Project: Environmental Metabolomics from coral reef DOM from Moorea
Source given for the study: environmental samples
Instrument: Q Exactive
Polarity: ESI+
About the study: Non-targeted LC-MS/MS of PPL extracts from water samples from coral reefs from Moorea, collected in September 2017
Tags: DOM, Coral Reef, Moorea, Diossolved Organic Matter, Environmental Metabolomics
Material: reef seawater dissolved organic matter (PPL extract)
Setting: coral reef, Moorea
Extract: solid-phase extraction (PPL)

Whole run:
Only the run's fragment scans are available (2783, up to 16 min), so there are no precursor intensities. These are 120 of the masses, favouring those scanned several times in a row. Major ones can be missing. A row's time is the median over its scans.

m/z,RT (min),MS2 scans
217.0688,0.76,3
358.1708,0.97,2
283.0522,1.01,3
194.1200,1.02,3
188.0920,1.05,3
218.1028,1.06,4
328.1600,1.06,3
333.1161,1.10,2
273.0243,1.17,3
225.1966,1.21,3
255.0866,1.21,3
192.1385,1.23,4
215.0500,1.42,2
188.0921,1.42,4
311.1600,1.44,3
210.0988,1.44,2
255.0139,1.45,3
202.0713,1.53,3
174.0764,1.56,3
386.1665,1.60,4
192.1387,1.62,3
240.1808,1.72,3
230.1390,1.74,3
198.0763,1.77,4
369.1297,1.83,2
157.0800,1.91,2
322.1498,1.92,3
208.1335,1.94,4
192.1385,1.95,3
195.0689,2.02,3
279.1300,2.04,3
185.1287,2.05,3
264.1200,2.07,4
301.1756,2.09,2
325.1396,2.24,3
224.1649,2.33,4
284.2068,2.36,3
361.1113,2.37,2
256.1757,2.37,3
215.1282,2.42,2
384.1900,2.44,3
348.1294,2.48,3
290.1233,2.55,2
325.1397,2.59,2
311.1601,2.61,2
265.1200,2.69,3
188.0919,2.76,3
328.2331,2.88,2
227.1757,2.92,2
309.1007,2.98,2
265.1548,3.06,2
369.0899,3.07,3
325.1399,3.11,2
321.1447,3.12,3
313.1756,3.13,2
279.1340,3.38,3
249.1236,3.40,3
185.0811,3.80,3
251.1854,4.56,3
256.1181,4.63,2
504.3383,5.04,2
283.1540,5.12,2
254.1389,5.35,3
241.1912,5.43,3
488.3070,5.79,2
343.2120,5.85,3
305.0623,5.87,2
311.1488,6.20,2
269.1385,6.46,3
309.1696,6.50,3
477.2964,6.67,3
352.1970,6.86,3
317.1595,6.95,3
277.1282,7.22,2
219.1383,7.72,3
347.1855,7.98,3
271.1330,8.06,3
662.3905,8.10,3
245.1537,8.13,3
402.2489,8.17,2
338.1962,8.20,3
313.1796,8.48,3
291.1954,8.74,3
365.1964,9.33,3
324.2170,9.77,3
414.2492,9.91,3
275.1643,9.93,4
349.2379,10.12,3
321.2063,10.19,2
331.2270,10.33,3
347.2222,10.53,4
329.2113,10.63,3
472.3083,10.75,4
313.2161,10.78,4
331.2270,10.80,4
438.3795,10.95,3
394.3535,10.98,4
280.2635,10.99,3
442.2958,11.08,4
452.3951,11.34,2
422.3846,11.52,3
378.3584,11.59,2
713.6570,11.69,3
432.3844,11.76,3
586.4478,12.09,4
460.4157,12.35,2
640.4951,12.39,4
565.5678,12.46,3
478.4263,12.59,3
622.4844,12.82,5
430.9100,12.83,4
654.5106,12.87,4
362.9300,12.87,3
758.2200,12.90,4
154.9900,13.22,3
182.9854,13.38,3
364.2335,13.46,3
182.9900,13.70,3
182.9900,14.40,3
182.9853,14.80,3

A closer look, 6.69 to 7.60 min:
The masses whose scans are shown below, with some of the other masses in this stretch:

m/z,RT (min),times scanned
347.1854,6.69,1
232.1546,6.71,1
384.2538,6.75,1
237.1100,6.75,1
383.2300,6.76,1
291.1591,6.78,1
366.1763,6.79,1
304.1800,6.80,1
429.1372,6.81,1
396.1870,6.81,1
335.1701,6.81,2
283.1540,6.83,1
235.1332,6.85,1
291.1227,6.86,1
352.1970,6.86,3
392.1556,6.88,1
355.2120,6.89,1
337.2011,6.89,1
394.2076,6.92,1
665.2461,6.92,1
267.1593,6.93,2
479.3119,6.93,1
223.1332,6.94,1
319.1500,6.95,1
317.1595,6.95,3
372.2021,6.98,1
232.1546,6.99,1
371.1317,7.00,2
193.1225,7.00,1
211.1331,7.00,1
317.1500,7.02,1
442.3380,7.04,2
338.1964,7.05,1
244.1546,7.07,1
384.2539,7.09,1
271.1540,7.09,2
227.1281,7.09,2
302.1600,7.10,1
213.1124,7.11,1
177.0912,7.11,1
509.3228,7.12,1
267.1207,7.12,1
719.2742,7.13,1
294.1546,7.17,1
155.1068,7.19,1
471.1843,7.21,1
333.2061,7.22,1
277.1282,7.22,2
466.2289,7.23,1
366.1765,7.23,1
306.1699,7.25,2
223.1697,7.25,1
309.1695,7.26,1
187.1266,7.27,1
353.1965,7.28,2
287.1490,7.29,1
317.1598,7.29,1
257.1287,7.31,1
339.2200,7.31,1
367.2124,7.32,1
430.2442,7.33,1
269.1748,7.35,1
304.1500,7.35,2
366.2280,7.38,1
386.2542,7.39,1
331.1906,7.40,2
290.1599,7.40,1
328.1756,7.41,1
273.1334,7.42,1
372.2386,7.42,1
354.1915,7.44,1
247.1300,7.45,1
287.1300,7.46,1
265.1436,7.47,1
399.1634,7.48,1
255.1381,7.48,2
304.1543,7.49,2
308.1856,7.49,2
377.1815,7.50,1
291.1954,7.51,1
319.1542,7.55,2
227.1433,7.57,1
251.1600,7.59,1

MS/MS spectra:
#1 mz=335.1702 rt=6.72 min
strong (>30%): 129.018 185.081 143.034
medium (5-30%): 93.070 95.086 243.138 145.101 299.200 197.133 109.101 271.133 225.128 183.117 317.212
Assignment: Likely formula C15H26O8 ([M+H]+, ion C15H27O8+). A better scan would help confirm this.
Assigned peaks:
  93.070 C7H9+
  95.086 C7H11+
  109.101 C8H13+
  129.018 C5H5O4+
  143.034 C6H7O4+
  183.117 C14H15+
  185.081 C9H13O4+

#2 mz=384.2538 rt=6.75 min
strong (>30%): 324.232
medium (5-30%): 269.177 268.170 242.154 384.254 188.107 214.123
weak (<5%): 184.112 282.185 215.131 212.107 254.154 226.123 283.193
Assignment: Ion formula C24H34NO3+; adduct and structure open.
Assigned peaks:
  184.112 C13H14N+
  188.107 C12H14NO+
  214.123 C14H16NO+
  242.154 C16H20NO+
  268.170 C18H22NO+
  269.177 C18H23NO+•
  282.185 C19H24NO+
  324.232 C22H30NO+ loss of C2H4O2
  384.254 precursor

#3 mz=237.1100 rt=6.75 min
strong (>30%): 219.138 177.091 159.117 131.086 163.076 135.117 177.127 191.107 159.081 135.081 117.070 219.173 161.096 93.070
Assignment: Ion formula C11H18NaO4+; adduct and structure open. This ion alone may not settle the call.
Assigned peaks:
  93.070 C7H9+
  117.070 C9H9+
  135.081 C9H11O+
  135.117 C10H15+
  159.081 C11H11O+
  161.096 C11H13O+
  163.076 C10H11O2+
  177.091 C11H13O2+

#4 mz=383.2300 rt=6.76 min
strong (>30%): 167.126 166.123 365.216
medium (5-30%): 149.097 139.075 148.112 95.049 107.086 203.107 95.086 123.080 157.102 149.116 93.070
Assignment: Fragments with one fitting formula: 166.123 C10H16NO+, 157.102 C12H13+, 148.112 C10H14N+, 139.075 C8H11O2+, 123.080 C8H11O+, 107.086 C8H11+, 95.086 C7H11+, 95.049 C6H7O+, 93.070 C7H9+. No confident formula. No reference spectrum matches.

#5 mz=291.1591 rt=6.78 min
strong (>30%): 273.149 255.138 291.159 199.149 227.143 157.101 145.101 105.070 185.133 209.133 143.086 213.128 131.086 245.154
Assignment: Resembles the [M+H]+ spectrum of Damsin (C=C1C(=O)OC2C1CCC(C)C1CCC(=O)C12C, m/z 249.1485); the precursor differs by +C2H2O. That gives C17H22O4 ([M+H]+). Treat the relationship as a lead only.
Assigned peaks:
  105.070 C8H9+
  143.086 C11H11+
  157.101 C12H13+
  185.133 C14H17+
  213.128 C15H17O+ loss of C2H6O3
  227.143 C16H19O+ loss of CH2O2 + H2O
  245.154 C16H21O2+ loss of CH2O2
  255.138 C17H19O2+ loss of 2 H2O
  273.149 C17H21O3+ loss of H2O
  291.159 precursor

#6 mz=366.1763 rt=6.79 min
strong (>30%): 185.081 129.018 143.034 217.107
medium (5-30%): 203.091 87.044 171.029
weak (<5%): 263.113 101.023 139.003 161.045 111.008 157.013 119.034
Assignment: Likely formula C15H24O9 ([M+NH4]+, ion C15H28NO9+).
Assigned peaks:
  87.044 C4H7O2+
  101.023 C4H5O3+
  129.018 C5H5O4+
  143.034 C6H7O4+
  171.029 C7H7O5+
  185.081 C9H13O4+
  203.091 C9H15O5+
  217.107 C10H17O5+
  263.113 C11H19O7+

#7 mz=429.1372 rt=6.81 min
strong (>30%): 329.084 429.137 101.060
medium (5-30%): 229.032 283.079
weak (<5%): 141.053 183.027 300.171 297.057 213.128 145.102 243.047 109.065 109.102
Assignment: Mass differences fit C6H10O4 to 283.079. Formula candidates: C17H26NaO11+, score 0.55; C23H25O6S+, score 0.30. The first would be C17H26O11 as [M+Na]+. Under C17H26NaO11+: peaks explained: 329.084 C12H18NaO9+, 283.079 C11H16NaO7+, 229.032 C7H10NaO7+, 141.053 C5H10NaO3+, 101.060 C5H9O2+. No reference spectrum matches.

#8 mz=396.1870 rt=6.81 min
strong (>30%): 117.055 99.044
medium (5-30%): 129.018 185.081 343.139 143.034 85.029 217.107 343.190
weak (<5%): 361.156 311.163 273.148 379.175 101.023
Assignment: Likely formula C16H26O10 ([M+NH4]+, ion C16H30NO10+).
Assigned peaks:
  85.029 C4H5O2+
  99.044 C5H7O2+
  117.055 C5H9O3+
  129.018 C5H5O4+
  143.034 C6H7O4+
  185.081 C9H13O4+
  217.107 C10H17O5+
  343.139 C16H23O8+ loss of 2 H2O + NH3

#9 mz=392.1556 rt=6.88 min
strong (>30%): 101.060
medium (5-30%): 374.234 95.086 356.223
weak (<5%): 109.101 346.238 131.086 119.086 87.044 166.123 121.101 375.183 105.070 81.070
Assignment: Formula candidates: C16H26NO10+, score 0.69. The first would be C16H22O10 as [M+NH4]+. Under C16H26NO10+: peaks explained: 109.101 C8H13+, 101.060 C5H9O2+, 95.086 C7H11+. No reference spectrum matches.

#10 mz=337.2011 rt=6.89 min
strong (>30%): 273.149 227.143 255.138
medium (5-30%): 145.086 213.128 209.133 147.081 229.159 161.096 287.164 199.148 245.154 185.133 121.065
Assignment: Likely formula C19H28O5 ([M+H]+, ion C19H29O5+).
Assigned peaks:
  121.065 C8H9O+
  147.081 C10H11O+
  161.096 C11H13O+
  185.133 C14H17+
  199.148 C15H19+
  209.133 C16H17+
  227.143 C16H19O+
  229.159 C16H21O+
  245.154 C16H21O2+ loss of C3H8O3
  255.138 C17H19O2+
  273.149 C17H21O3+
  287.164 C18H23O3+

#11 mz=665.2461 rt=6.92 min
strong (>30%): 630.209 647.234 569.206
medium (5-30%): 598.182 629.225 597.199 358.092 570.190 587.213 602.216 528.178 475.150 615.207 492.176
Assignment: Mass differences fit H2O to 647.234, H2O + NH3 to 630.209, 2 H2O to 629.225. No confident formula. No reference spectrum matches.

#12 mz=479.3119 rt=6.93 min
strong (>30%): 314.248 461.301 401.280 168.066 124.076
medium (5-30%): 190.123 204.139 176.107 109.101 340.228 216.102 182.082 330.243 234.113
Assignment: Ion formula C26H43N2O6+; adduct and structure open.
Assigned peaks:
  109.101 C8H13+
  124.076 C7H10NO+
  168.066 C8H10NO3+
  176.107 C11H14NO+
  182.082 C9H12NO3+
  190.123 C12H16NO+
  204.139 C13H18NO+
  216.102 C13H14NO2+
  234.113 C13H16NO3+
  314.248 C21H32NO+
  330.243 C21H32NO2+
  401.280 C24H37N2O3+ loss of C2H6O3
  461.301 C26H41N2O5+ loss of H2O

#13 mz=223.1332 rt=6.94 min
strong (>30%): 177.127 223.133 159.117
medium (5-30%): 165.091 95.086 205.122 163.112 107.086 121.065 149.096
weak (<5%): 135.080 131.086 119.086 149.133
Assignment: Likely formula C13H18O3 ([M+H]+, ion C13H19O3+).
Assigned peaks:
  95.086 C7H11+
  107.086 C8H11+
  121.065 C8H9O+
  135.080 C9H11O+ loss of C4H8O2
  149.096 C10H13O+ loss of C3H6O2
  159.117 C12H15+ loss of CH2O2 + H2O
  163.112 C11H15O+ loss of C2H4O2
  165.091 C10H13O2+ loss of C3H6O
  177.127 C12H17O+ loss of CH2O2
  205.122 C13H17O2+ loss of H2O
  223.133 precursor

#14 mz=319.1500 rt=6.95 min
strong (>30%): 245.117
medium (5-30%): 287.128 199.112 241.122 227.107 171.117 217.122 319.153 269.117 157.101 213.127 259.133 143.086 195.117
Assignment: Reads as calcium adduct ion (CaC13H29NO3S+).

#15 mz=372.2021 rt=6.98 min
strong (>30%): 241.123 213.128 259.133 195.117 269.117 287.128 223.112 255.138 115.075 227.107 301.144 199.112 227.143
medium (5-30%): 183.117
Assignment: Ion formula C18H30NO7+; adduct and structure open.
Assigned peaks:
  115.075 C6H11O2+
  183.117 C14H15+
  195.117 C15H15+
  199.112 C14H15O+
  213.128 C15H17O+
  223.112 C16H15O+
  227.107 C15H15O2+
  227.143 C16H19O+
  241.123 C16H17O2+
  255.138 C17H19O2+
  259.133 C16H19O3+
  269.117 C17H17O3+
  287.128 C17H19O4+
  301.144 C18H21O4+

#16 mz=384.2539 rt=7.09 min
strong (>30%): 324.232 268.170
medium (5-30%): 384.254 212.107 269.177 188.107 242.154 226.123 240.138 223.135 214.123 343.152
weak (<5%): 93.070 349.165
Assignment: Ion formula C24H34NO3+; adduct and structure open.
Assigned peaks:
  93.070 C7H9+
  188.107 C12H14NO+
  212.107 C14H14NO+
  214.123 C14H16NO+
  226.123 C15H16NO+
  240.138 C16H18NO+
  242.154 C16H20NO+
  268.170 C18H22NO+
  269.177 C18H23NO+•
  324.232 C22H30NO+ loss of C2H4O2
  384.254 precursor

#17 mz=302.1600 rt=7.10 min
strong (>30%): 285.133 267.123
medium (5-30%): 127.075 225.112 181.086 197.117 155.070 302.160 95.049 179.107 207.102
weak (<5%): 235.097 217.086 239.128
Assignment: Likely formula C14H20O6 ([M+NH4]+, ion C14H24NO6+).
Assigned peaks:
  95.049 C6H7O+
  127.075 C7H11O2+
  155.070 C8H11O3+
  179.107 C11H15O2+
  181.086 C10H13O3+
  197.117 C11H17O3+
  207.102 C12H15O3+
  225.112 C12H17O4+ loss of C2H7NO2
  235.097 C13H15O4+
  267.123 C14H19O5+ loss of H2O + NH3
  285.133 C14H21O6+ loss of NH3
  302.160 precursor

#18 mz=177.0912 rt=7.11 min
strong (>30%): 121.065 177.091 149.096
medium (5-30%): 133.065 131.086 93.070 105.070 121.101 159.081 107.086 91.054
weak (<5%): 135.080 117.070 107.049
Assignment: Ion formula C11H13O2+; adduct and structure open.
Assigned peaks:
  91.054 C7H7+ loss of C4H6O2
  93.070 C7H9+ loss of C4H4O2
  105.070 C8H9+ loss of C3H4O2
  107.086 C8H11+ loss of C3H2O2
  121.065 C8H9O+ loss of C3H4O
  121.101 C9H13+ loss of C2O2
  133.065 C9H9O+ loss of C2H4O
  149.096 C10H13O+ loss of CO
  159.081 C11H11O+ loss of H2O
  177.091 precursor

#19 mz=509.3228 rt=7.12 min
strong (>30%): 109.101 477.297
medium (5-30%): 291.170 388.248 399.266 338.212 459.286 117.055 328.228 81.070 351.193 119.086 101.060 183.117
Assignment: Tentative composition C27H45N2O7+.
Assigned peaks:
  81.070 C6H9+
  101.060 C5H9O2+
  109.101 C8H13+
  117.055 C5H9O3+
  119.086 C9H11+
  183.117 C14H15+
  328.228 C21H30NO2+
  351.193 C18H27N2O5+
  388.248 C23H34NO4+
  399.266 C24H35N2O3+
  459.286 C26H39N2O5+
  477.297 C26H41N2O6+ loss of CH4O

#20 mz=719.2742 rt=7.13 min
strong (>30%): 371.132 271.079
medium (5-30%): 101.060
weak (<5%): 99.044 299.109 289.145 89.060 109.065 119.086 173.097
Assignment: Likely formula C15H24O9 ([2M+Na]+, ion C30H48NaO18+). This ion alone may not settle the call.
Assigned peaks:
  101.060 C5H9O2+
  271.079 C10H16NaO7+
  371.132 C15H24NaO9+

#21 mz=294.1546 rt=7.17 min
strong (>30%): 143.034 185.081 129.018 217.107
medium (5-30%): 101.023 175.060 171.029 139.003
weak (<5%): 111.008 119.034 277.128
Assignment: Tentatively CCCCOC(=O)CC(O)(CC(=O)OC)C(=O)OC (C12H20O7, [M+NH4]+).
Structure candidates for C12H20O7 [M+NH4]+, most likely first:
  64% CCCCOC(=O)CC(O)(CC(=O)OC)C(=O)OC
  36% none of these
Assigned peaks:
  101.023 C4H5O3+
  129.018 C5H5O4+
  143.034 C6H7O4+
  175.060 C7H11O5+
  185.081 C9H13O4+
  217.107 C10H17O5+ loss of C2H7NO2

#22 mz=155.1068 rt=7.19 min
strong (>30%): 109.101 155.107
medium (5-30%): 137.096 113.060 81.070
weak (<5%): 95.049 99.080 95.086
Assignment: Likely formula C9H14O2 ([M+H]+, ion C9H15O2+).
Structure candidates for C9H14O2 [M+H]+, most likely first:
  43% 2-nonen-4-olide, CCCCCC1C=CC(=O)O1
  5% 2-butan-2-yl-2,3-dihydropyran-6-one, CCC(C)C1CC=CC(=O)O1
  3% 2-butyl-3-methyl-2H-furan-5-one, CCCCC1OC(=O)C=C1C
  49% none of these
Assigned peaks:
  81.070 C6H9+ loss of C3H6O2
  109.101 C8H13+ loss of CH2O2
  113.060 C6H9O2+ loss of C3H6
  137.096 C9H13O+ loss of H2O
  155.107 precursor

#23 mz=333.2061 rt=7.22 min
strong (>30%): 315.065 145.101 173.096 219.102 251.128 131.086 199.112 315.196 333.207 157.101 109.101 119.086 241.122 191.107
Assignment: Likely formula C20H28O4 ([M+H]+, ion C20H29O4+).
Assigned peaks:
  109.101 C8H13+
  119.086 C9H11+
  157.101 C12H13+
  173.096 C12H13O+
  191.107 C12H15O2+
  199.112 C14H15O+
  219.102 C13H15O3+
  251.128 C14H19O4+ loss of C6H10
  315.196 C20H27O3+ loss of H2O
  333.207 precursor

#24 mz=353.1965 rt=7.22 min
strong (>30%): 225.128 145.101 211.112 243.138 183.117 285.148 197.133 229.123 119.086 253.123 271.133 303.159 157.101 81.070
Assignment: Likely formula C19H28O6 ([M+H]+, ion C19H29O6+).
Assigned peaks:
  81.070 C6H9+
  119.086 C9H11+
  157.101 C12H13+
  183.117 C14H15+
  225.128 C16H17O+
  243.138 C16H19O2+
  253.123 C17H17O2+
  271.133 C17H19O3+
  285.148 C18H21O3+
  303.159 C18H23O4+

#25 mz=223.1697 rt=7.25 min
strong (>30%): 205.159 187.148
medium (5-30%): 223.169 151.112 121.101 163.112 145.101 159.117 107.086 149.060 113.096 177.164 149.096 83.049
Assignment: Likely formula C14H22O2 ([M+H]+, ion C14H23O2+).
Assigned peaks:
  83.049 C5H7O+
  107.086 C8H11+
  113.096 C7H13O+
  121.101 C9H13+
  149.096 C10H13O+ loss of C4H10O
  151.112 C10H15O+ loss of C4H8O
  159.117 C12H15+
  163.112 C11H15O+ loss of C3H8O
  177.164 C13H21+ loss of CH2O2
  187.148 C14H19+ loss of 2 H2O
  205.159 C14H21O+ loss of H2O
  223.169 precursor

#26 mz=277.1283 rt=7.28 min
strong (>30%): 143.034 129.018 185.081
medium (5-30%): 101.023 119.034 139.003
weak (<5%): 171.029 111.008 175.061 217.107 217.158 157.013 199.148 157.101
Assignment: Appears at about the same time as scan 21, and together they fit one molecule, C12H20O7, as [M+NH4]+ there and [M+H]+ here. So this ion is probably C12H21O7+.
Structure candidates for C12H20O7 [M+H]+, most likely first:
  50% CCCCOC(=O)CC(O)(CC(=O)OC)C(=O)OC
  50% none of these
Assigned peaks:
  101.023 C4H5O3+
  119.034 C4H7O4+
  129.018 C5H5O4+
  143.034 C6H7O4+
  185.081 C9H13O4+ loss of C3H8O3

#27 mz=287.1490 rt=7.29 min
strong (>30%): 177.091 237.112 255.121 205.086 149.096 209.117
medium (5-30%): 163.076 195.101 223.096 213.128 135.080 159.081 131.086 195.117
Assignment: Ion formula C14H23O6+; adduct and structure open. This ion alone may not settle the call.
Assigned peaks:
  135.080 C9H11O+
  149.096 C10H13O+
  159.081 C11H11O+
  177.091 C11H13O2+
  195.101 C11H15O3+ loss of C3H8O3
  205.086 C12H13O3+
  209.117 C12H17O3+ loss of C2H6O3
  223.096 C12H15O4+
  237.112 C13H17O4+

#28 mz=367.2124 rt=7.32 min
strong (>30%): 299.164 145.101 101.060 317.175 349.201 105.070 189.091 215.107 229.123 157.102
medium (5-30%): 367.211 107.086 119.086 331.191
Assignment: Ion formula C20H31O6+; adduct and structure open. This ion alone may not settle the call.
Assigned peaks:
  101.060 C5H9O2+
  105.070 C8H9+
  107.086 C8H11+
  119.086 C9H11+
  157.102 C12H13+
  189.091 C12H13O2+
  299.164 C19H23O3+
  317.175 C19H25O4+
  331.191 C20H27O4+ loss of 2 H2O
  349.201 C20H29O5+ loss of H2O
  367.211 precursor

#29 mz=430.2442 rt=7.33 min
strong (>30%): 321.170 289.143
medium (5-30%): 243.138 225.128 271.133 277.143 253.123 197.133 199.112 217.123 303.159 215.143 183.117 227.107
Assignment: Likely formula C21H32O8 ([M+NH4]+, ion C21H36NO8+).
Assigned peaks:
  183.117 C14H15+
  197.133 C15H17+
  199.112 C14H15O+
  215.143 C15H19O+
  217.123 C14H17O2+
  225.128 C16H17O+
  227.107 C15H15O2+
  303.159 C18H23O4+
  321.170 C18H25O5+

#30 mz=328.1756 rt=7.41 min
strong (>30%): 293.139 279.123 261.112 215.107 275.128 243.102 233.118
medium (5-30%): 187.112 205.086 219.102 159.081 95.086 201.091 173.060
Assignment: Likely formula C16H22O6 ([M+NH4]+, ion C16H26NO6+).
Assigned peaks:
  95.086 C7H11+
  159.081 C11H11O+
  173.060 C11H9O2+
  187.112 C13H15O+
  201.091 C13H13O2+
  215.107 C14H15O2+
  219.102 C13H15O3+
  233.118 C14H17O3+
  243.102 C15H15O3+
  261.112 C15H17O4+
  275.128 C16H19O4+ loss of 2 H2O + NH3
  279.123 C15H19O5+
  293.139 C16H21O5+ loss of H2O + NH3

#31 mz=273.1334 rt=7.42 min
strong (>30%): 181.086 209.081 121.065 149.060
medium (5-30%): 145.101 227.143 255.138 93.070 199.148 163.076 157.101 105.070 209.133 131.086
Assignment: Likely formula C13H20O6 ([M+H]+, ion C13H21O6+).
Structure candidates for C13H20O6 [M+H]+, most likely first:
  12% trimethyl (E)-hept-3-ene-1,1,7-tricarboxylate, COC(=O)CCCC=CCC(C(=O)OC)C(=O)OC
  5% C=C(C(=O)OC)C(CCCCC(=O)OC)C(=O)OC (in silico)
  83% none of these
Assigned peaks:
  93.070 C7H9+
  105.070 C8H9+
  121.065 C8H9O+
  149.060 C9H9O2+
  157.101 C12H13+
  163.076 C10H11O2+
  181.086 C10H13O3+ loss of C3H8O3
  209.081 C11H13O4+

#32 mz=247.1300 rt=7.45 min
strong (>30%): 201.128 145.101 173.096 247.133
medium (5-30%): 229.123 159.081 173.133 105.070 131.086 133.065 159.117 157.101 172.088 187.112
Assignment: Fragments with one fitting formula: 105.070 C8H9+. No confident formula. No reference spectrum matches.

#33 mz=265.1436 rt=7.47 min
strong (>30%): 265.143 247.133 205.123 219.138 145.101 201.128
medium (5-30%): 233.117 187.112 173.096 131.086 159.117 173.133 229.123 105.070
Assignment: Ion formula C15H21O4+; adduct and structure open.
Assigned peaks:
  105.070 C8H9+
  159.117 C12H15+
  173.096 C12H13O+ loss of C3H8O3
  173.133 C13H17+ loss of C2H4O4
  187.112 C13H15O+ loss of C2H6O3
  201.128 C14H17O+ loss of CH2O2 + H2O
  205.123 C13H17O2+ loss of C2H4O2
  219.138 C14H19O2+ loss of CH2O2
  229.123 C15H17O2+ loss of 2 H2O
  233.117 C14H17O3+ loss of CH4O
  247.133 C15H19O3+ loss of H2O
  265.143 precursor

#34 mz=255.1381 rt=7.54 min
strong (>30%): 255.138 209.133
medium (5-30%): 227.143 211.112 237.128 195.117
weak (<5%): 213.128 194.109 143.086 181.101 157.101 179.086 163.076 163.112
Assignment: Ion formula C17H19O2+; adduct and structure open.
Assigned peaks:
  143.086 C11H11+
  157.101 C12H13+ loss of C5H6O2
  163.076 C10H11O2+ loss of C7H8
  163.112 C11H15O+ loss of C6H4O
  179.086 C14H11+ loss of C3H8O2
  181.101 C14H13+ loss of C3H6O2
  194.109 C15H14+•
  195.117 C15H15+ loss of C2H4O2
  209.133 C16H17+ loss of CH2O2
  211.112 C15H15O+ loss of C2H4O
  213.128 C15H17O+ loss of C2H2O
  227.143 C16H19O+ loss of CO
  237.128 C17H17O+ loss of H2O
  255.138 precursor

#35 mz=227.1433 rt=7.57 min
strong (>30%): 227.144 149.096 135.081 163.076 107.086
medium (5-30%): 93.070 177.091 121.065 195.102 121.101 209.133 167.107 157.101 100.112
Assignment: Ion formula C16H19O+; adduct and structure open.
Assigned peaks:
  93.070 C7H9+
  107.086 C8H11+
  121.065 C8H9O+
  121.101 C9H13+
  135.081 C9H11O+ loss of C7H8
  149.096 C10H13O+ loss of C6H6
  157.101 C12H13+ loss of C4H6O
  209.133 C16H17+ loss of H2O
  227.144 precursor

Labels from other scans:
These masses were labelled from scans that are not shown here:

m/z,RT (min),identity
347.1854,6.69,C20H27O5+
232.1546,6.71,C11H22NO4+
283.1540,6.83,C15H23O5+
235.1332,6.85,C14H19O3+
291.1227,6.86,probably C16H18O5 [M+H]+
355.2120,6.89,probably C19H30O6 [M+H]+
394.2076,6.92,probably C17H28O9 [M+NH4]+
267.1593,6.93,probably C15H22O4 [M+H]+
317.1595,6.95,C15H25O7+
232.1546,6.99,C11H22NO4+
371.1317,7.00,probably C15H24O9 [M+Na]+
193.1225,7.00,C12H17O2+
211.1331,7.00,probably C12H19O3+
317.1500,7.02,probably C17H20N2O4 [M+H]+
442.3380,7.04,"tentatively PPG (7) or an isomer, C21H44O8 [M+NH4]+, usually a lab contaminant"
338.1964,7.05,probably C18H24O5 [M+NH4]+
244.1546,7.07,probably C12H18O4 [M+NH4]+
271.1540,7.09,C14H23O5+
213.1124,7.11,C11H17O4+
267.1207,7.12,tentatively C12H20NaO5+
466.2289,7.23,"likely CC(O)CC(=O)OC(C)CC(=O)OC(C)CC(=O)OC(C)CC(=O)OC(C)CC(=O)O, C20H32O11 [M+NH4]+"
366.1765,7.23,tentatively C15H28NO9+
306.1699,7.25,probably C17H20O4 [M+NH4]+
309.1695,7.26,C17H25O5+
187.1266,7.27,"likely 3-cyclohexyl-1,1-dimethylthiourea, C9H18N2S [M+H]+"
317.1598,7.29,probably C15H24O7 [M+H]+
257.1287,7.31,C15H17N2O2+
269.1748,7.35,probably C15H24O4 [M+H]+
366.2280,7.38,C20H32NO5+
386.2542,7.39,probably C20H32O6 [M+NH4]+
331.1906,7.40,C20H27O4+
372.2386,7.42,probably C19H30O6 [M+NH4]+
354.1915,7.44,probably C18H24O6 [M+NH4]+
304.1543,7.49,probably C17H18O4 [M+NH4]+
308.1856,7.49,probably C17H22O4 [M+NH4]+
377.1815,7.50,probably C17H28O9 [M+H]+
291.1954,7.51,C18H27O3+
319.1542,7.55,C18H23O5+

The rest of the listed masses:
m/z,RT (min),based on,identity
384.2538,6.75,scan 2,C24H34NO3+
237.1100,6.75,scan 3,probably C11H18NaO4+
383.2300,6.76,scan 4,not assigned
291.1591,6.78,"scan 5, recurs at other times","probably C17H22O4 [M+H]+ (perhaps background, or a peak's tail)"
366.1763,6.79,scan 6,probably C15H24O9 [M+NH4]+
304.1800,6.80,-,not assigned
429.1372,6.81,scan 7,not assigned
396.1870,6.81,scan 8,probably C16H26O10 [M+NH4]+
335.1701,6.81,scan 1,probably C15H26O8 [M+H]+
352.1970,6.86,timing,probably [M+NH4]+ of the molecule that gives 335.1701 (C15H26O8)
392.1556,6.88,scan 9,not assigned
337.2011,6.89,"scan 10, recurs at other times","probably C19H28O5 [M+H]+ (perhaps background, or a peak's tail)"
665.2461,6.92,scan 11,not assigned
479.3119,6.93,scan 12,C26H43N2O6+
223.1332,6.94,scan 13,probably C13H18O3 [M+H]+
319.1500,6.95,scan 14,probably a calcium adduct ion
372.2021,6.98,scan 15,C18H30NO7+
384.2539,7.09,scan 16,C24H34NO3+
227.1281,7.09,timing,probably [M+H]+ of the molecule that gives 244.1546 (C12H18O4)
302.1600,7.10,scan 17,probably C14H20O6 [M+NH4]+
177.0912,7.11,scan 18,C11H13O2+
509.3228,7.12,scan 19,tentatively C27H45N2O7+
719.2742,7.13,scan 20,probably C15H24O9 [2M+Na]+
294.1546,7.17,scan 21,"tentatively CCCCOC(=O)CC(O)(CC(=O)OC)C(=O)OC, C12H20O7 [M+NH4]+, usually a lab contaminant"
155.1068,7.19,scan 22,probably C9H14O2 [M+H]+
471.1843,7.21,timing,probably [M+Na]+ of the molecule that gives 466.2289 (C20H32O11)
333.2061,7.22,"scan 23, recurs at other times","probably C20H28O4 [M+H]+ (perhaps background, or a peak's tail)"
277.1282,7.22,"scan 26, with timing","probably [M+H]+ of the molecule that gives 294.1546 (tentatively CCCCOC(=O)CC(O)(CC(=O)OC)C(=O)OC), usually a lab contaminant"
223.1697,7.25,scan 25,probably C14H22O2 [M+H]+
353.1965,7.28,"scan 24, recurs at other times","probably C19H28O6 [M+H]+ (perhaps background, or a peak's tail)"
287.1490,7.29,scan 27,probably C14H23O6+
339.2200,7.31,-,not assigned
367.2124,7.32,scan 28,probably C20H31O6+
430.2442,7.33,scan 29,probably C21H32O8 [M+NH4]+
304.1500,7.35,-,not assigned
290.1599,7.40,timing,probably [M+NH4]+ of the molecule that gives 273.1334 (C13H20O6)
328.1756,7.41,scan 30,probably C16H22O6 [M+NH4]+
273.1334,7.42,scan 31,probably C13H20O6 [M+H]+
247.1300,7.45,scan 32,not assigned
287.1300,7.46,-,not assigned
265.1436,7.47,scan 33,C15H21O4+
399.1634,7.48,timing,probably [M+Na]+ of the molecule that gives 377.1815 (C17H28O9)
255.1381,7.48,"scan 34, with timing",probably [M+H-2H2O]+ of the molecule that gives 308.1856 (C17H22O4)
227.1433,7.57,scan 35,C16H19O+
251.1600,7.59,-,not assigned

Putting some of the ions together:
- At 6.81 min, 2 masses probably come from one molecule, C15H26O8: 335.1701 [M+H]+ and 352.1970 [M+NH4]+.
- At 7.07 min, 2 masses probably come from one molecule, C12H18O4: 244.1546 [M+NH4]+ and 227.1281 [M+H]+.
- At 7.17 min, 2 masses probably come from one molecule, tentatively CCCCOC(=O)CC(O)(CC(=O)OC)C(=O)OC (C12H20O7), usually a lab contaminant: 294.1546 [M+NH4]+ and 277.1282 [M+H]+.
- At 7.23 min, 2 masses probably come from one molecule, likely CC(O)CC(=O)OC(C)CC(=O)OC(C)CC(=O)OC(C)CC(=O)OC(C)CC(=O)O (C20H32O11): 466.2289 [M+NH4]+ and 471.1843 [M+Na]+.
- At 7.42 min, 2 masses probably come from one molecule, C13H20O6: 273.1334 [M+H]+ and 290.1599 [M+NH4]+.
- At 7.49 min, 2 masses probably come from one molecule, C17H22O4: 308.1856 [M+NH4]+ and 255.1381 [M+H-2H2O]+.
- At 7.50 min, 2 masses probably come from one molecule, C17H28O9: 377.1815 [M+H]+ and 399.1634 [M+Na]+.